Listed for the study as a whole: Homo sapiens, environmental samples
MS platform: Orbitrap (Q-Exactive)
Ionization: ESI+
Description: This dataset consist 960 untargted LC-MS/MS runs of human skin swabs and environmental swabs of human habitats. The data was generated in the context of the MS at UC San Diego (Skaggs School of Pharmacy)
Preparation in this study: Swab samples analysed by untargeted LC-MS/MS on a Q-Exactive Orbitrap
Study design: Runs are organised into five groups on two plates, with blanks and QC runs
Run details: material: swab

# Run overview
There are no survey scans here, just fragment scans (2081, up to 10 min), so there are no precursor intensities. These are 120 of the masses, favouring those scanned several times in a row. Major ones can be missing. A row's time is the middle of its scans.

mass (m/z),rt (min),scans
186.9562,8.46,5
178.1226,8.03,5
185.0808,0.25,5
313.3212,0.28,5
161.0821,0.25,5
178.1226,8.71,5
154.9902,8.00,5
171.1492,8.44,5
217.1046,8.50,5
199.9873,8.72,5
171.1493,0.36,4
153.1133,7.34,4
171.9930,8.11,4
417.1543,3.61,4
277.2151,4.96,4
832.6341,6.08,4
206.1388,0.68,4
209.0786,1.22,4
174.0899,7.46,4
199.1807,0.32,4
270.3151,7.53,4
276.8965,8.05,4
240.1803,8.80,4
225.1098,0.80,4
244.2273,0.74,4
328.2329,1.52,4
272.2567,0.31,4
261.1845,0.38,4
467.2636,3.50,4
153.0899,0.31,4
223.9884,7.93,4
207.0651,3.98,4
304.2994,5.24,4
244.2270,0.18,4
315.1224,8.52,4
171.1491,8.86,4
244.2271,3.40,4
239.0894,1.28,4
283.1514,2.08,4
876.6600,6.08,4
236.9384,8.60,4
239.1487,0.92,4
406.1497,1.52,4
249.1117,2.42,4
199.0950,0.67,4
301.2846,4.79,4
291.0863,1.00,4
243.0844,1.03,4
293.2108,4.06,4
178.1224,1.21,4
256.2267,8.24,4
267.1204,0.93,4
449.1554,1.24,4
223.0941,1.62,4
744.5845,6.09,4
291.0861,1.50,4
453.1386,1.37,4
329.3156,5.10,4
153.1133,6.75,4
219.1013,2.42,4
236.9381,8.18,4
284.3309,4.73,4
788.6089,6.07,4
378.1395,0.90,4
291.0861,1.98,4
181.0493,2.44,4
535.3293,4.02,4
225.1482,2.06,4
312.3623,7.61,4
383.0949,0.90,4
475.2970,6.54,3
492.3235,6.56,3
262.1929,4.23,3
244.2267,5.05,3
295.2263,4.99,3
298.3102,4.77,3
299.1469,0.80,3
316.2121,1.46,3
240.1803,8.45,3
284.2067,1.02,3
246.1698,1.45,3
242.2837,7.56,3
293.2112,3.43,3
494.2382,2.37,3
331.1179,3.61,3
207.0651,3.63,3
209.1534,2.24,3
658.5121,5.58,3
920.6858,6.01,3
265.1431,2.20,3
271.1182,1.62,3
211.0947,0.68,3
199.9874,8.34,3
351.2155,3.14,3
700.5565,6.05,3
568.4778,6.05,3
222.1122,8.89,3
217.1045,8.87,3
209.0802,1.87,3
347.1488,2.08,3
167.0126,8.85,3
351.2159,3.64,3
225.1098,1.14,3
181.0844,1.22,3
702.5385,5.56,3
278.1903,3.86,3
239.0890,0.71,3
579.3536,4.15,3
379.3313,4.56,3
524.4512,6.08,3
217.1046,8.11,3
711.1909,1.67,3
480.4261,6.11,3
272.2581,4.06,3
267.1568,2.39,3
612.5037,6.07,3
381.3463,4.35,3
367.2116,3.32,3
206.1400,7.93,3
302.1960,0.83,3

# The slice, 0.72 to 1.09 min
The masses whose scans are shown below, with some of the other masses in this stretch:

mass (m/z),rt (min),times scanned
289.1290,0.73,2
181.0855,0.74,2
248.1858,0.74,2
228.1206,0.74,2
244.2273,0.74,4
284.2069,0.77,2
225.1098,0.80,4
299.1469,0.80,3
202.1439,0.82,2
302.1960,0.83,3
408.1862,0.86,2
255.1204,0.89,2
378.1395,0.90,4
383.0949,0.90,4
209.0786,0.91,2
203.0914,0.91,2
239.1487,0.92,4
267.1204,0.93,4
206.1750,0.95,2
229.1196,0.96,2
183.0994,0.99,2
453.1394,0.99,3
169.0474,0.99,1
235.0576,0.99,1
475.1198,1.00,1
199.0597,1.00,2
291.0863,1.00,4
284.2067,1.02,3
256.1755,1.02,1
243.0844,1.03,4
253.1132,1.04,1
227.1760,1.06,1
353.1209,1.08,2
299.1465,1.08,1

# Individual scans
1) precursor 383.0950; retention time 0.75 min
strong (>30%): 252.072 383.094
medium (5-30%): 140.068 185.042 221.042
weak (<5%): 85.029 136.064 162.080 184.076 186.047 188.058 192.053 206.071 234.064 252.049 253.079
Ion formula probably C15H20NaO10+.

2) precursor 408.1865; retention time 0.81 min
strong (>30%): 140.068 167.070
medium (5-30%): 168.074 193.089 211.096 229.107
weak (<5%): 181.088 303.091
[M+NH4]+ of C17H26O10; a weak lead is COc1cc(CC(O)CO)cc(OC)c1OC1OC(CO)C(O)C(O)C1O or something close to it. (p = 0.52).
Fragment ions:
- 229.107 = C11H17O5+
- 211.096 = C11H15O4+
- 167.070 = C9H11O3+

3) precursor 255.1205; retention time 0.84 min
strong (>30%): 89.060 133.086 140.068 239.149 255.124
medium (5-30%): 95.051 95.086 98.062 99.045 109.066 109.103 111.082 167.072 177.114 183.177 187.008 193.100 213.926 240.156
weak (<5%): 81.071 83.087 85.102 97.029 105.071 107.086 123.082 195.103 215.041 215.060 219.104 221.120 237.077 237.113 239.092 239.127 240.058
By mass alone: 133.086 C6H13O3+, 95.086 C7H11+, 89.060 C4H9O2+. Often a marker: 133.086 (polyethylene glycol unit), 89.060 (polyethylene glycol unit); isomers are possible. No confident formula. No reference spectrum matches.

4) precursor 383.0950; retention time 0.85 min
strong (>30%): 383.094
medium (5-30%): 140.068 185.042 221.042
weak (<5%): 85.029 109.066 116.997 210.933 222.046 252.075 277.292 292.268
The ion is C15H20NaO10+. (p = 0.99).
Fragment ions:
- 383.094 = C15H20NaO10+ (precursor)
- 221.042 = C9H10NaO5+
- 185.042 = C6H10NaO5+

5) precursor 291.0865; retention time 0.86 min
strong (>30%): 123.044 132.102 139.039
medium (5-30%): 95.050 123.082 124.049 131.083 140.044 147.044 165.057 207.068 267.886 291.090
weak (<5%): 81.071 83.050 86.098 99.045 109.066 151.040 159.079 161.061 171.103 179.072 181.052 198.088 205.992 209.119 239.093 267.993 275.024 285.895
[M+H]+ of C15H14O6; best candidate, uncertain: epicatechin, Oc1cc(O)c2c(c1)OC(c1ccc(O)c(O)c1)C(O)C2. A better scan would help confirm this. (p = 0.57).
Fragment ions:
- 147.044 = C9H7O2+
- 139.039 = C7H7O3+
- 123.044 = C7H7O2+
Ranked candidates for C15H14O6 [M+H]+:
- epicatechin, Oc1cc(O)c2c(c1)OC(c1ccc(O)c(O)c1)C(O)C2 (57%)
- Oc1cc(O)c(CC2OC2c2ccc(O)c(O)c2)c(O)c1 (3%)
- 2-(2,3-dihydroxyphenyl)-3,4-dihydro-2H-chromene-3,5,7-triol, Oc1cc(O)c2c(c1)OC(c1cccc(O)c1O)C(O)C2 (3%)
- something else (37%)

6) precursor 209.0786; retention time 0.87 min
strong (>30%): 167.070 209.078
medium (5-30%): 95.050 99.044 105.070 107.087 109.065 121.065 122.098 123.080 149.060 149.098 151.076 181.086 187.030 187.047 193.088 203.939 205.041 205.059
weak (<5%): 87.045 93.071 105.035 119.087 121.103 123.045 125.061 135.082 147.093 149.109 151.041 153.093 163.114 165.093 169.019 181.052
Ion formula probably C9H14NaO4+. A better scan would help confirm this. (p = 0.72).
Fragment ions:
- 209.078 = C9H14NaO4+ (precursor)
- 167.070 = C9H11O3+
- 151.076 = C9H11O2+
- 149.060 = C9H9O2+
- 123.080 = C8H11O+ (CH3NaO3 lost)
- 121.065 = C8H9O+
- 109.065 = C7H9O+
- 105.070 = C8H9+
- 99.044 = C5H7O2+
- 95.050 = C6H7O+

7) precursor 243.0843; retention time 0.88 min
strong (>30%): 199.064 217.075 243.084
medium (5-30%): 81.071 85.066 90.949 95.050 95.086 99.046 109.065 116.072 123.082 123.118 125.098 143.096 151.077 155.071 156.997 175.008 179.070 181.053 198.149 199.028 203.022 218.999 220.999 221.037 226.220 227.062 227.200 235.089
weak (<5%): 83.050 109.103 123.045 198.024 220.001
Ion formula probably C9H16NaO6+. Another ion of the same compound would help confirm this. Much of the strong signal is not assigned to this ion.

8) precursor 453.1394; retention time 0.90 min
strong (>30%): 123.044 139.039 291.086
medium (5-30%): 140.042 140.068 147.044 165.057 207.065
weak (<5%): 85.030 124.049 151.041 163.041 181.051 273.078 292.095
[M+H]+ of C21H24O11; a weak lead is Catechin 7-O-glucopyranoside, OCC1OC(Oc2cc(O)c3c(c2)OC(c2ccc(O)c(O)c2)C(O)C3)C(O)C(O)C1O or something close to it. (p = 0.50). Likely class: Flavonoids.
Fragment ions:
- 291.086 = C15H15O6+
- 207.065 = C11H11O4+
- 147.044 = C9H7O2+
- 139.039 = C7H7O3+
- 123.044 = C7H7O2+

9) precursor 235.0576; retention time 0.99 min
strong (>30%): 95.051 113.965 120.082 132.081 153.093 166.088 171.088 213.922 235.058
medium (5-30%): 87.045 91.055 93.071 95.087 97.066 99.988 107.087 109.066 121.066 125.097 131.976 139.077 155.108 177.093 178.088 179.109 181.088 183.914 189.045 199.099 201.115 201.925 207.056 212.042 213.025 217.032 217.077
By mass alone: 171.088 C6H11N4O2+. No confident formula. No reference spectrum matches.

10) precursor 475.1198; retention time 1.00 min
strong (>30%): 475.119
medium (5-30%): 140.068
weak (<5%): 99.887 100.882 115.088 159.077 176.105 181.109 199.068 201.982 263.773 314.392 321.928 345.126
Elutes with scan 8, and together they fit one molecule, C21H24O11, as [M+H]+ there and [M+Na]+ here. That would make the ion C21H24NaO11+.

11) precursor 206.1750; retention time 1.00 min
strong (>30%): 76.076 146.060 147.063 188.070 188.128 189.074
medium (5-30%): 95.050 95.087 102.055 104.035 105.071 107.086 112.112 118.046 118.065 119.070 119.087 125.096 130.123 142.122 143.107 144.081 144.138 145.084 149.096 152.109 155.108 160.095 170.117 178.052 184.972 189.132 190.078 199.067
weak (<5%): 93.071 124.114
Ion formula probably C10H24NO3+. Much of the strong signal is not assigned to this ion.

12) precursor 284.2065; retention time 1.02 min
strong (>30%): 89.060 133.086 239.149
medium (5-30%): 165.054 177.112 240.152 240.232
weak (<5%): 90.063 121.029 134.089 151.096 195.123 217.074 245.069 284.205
[M+NH4]+ of C12H26O6; best candidate, uncertain: 3,6,9,12,15-Pentaoxaheptadecan-1-ol, CCOCCOCCOCCOCCOCCO. (p = 0.53). Likely class: Organooxygen compounds.
Fragment ions:
- 284.205 = C12H30NO6+ (precursor)
- 239.149 = C10H23O6+ (C2H7N lost)
- 151.096 = C6H15O4+
- 133.086 = C6H13O3+
- 89.060 = C4H9O2+
Ranked candidates for C12H26O6 [M+NH4]+:
- 3,6,9,12,15-Pentaoxaheptadecan-1-ol, CCOCCOCCOCCOCCOCCO (53%)
- something else (47%)

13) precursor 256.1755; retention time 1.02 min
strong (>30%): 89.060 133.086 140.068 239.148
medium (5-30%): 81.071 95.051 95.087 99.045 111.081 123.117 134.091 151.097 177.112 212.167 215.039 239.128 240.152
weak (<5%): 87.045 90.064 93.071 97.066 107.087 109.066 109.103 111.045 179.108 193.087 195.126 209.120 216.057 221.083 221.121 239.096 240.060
[M+NH4]+ of C10H22O6, probably pentaethylene glycol, OCCOCCOCCOCCOCCO. (p = 0.81). Likely class: Organooxygen compounds.
Fragment ions:
- 239.148 = C10H23O6+ (NH3 lost)
- 177.112 = C8H17O4+ (piece *CCOCCOCCOCCO)
- 151.097 = C6H15O4+ (piece *OCCOCCOCCO)
- 133.086 = C6H13O3+ (piece *CCOCCOCCO)
- 123.117 = C9H15+
- 111.081 = C7H11O+
- 89.060 = C4H9O2+ (piece *CCOCCO)
Ranked candidates for C10H22O6 [M+NH4]+:
- pentaethylene glycol, OCCOCCOCCOCCOCCO (81%)
- something else (19%)

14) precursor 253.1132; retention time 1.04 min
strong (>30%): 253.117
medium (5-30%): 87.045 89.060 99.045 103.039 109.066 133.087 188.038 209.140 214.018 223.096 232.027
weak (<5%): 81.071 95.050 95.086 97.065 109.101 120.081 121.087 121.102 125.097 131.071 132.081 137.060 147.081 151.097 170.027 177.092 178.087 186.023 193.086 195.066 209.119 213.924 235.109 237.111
By mass alone: 132.081 C9H10N+, 120.081 C8H10N+. No confident formula. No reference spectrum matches.

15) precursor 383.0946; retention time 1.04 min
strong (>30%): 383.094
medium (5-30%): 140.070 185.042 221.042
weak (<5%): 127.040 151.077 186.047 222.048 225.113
Likely formula C15H20O10 ([M+Na]+, ion C15H20NaO10+). (p = 0.98).
Fragment ions:
- 383.094 = C15H20NaO10+ (precursor)
- 225.113 = C12H17O4+
- 221.042 = C9H10NaO5+
- 185.042 = C6H10NaO5+
- 127.040 = C6H7O3+
Ranked candidates for C15H20O10 [M+Na]+:
- Benzoic acid + 1O, 2MeO, O-Hex, COc1cc(C(=O)OC2OC(CO)C(O)C(O)C2O)cc(OC)c1O (11%)
- Glucosyringic acid, COc1cc(C(=O)O)cc(OC)c1OC1OC(CO)C(O)C(O)C1O (10%)
- COc1cc(C(=O)OC2OC(CO)C(O)C(O)C2O)cc(O)c1OC (6%)
- something else (73%)

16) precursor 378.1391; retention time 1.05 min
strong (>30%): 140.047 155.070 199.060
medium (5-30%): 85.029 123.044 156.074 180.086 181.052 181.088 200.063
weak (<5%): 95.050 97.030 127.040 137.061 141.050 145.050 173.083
Elutes with scan 15, and together they fit one molecule, C15H20O10, as [M+Na]+ there and [M+NH4]+ here. Glucosyringic acid, COc1cc(C(=O)O)cc(OC)c1OC1OC(CO)C(O)C(O)C1O or a close isomer (C15H20O10, [M+NH4]+). (p = 0.94). Likely class: Tannins.
Fragment ions:
- 199.060 = C9H11O5+
- 180.086 = C6H14NO5+
- 155.070 = C8H11O3+
- 145.050 = C6H9O4+
- 140.047 = C7H8O3+•
- 123.044 = C7H7O2+
- 95.050 = C6H7O+
- 85.029 = C4H5O2+
Ranked candidates for C15H20O10 [M+NH4]+:
- Glucosyringic acid, COc1cc(C(=O)O)cc(OC)c1OC1OC(CO)C(O)C(O)C1O (40%)
- Benzoic acid + 1O, 2MeO, O-Hex, COc1cc(C(=O)OC2OC(CO)C(O)C(O)C2O)cc(OC)c1O (12%)
- something else (48%)

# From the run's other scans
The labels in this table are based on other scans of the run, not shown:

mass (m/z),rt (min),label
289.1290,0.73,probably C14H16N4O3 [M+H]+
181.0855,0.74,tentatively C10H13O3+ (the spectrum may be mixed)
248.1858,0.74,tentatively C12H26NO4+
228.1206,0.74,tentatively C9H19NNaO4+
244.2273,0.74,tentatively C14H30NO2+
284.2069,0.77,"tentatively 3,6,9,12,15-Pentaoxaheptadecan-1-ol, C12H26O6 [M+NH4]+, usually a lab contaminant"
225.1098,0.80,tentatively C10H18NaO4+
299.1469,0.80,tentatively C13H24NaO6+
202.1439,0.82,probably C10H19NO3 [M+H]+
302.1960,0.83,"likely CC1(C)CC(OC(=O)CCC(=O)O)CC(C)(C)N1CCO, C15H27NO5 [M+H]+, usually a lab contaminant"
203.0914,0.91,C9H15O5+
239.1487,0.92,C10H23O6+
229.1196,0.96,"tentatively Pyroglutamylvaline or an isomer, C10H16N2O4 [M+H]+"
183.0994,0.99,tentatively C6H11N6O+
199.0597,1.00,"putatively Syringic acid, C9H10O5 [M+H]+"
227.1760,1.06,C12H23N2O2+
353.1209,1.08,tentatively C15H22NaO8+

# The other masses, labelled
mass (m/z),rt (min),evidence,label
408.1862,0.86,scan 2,"tentatively COc1cc(CC(O)CO)cc(OC)c1OC1OC(CO)C(O)C(O)C1O or an isomer, C17H26O10 [M+NH4]+"
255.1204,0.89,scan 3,not assigned
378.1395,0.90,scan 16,"Glucosyringic acid or an isomer, C15H20O10 [M+NH4]+"
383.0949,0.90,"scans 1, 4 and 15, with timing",probably [M+Na]+ of the molecule that gives 378.1395 (Glucosyringic acid or an isomer)
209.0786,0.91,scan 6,tentatively C9H14NaO4+
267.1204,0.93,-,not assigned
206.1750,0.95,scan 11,tentatively C10H24NO3+ (the spectrum may be mixed)
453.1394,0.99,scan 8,"tentatively Catechin 7-O-glucopyranoside or an isomer, C21H24O11 [M+H]+"
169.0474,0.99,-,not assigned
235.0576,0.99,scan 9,not assigned
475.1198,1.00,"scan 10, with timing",probably [M+Na]+ of the molecule that gives 453.1394 (tentatively Catechin 7-O-glucopyranoside or an isomer)
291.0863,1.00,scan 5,"tentatively epicatechin, C15H14O6 [M+H]+"
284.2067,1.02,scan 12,"tentatively 3,6,9,12,15-Pentaoxaheptadecan-1-ol, C12H26O6 [M+NH4]+, usually a lab contaminant"
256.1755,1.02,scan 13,"likely pentaethylene glycol, C10H22O6 [M+NH4]+, usually a lab contaminant"
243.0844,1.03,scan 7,tentatively C9H16NaO6+ (the spectrum may be mixed)
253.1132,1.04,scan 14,not assigned
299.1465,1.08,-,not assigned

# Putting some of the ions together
- At 0.90 min, 2 masses probably come from one molecule, Glucosyringic acid or an isomer (C15H20O10): 378.1395 [M+NH4]+ and 383.0949 [M+Na]+.
- At 0.99 min, 2 masses probably come from one molecule, tentatively Catechin 7-O-glucopyranoside or an isomer (C21H24O11): 453.1394 [M+H]+ and 475.1198 [M+Na]+.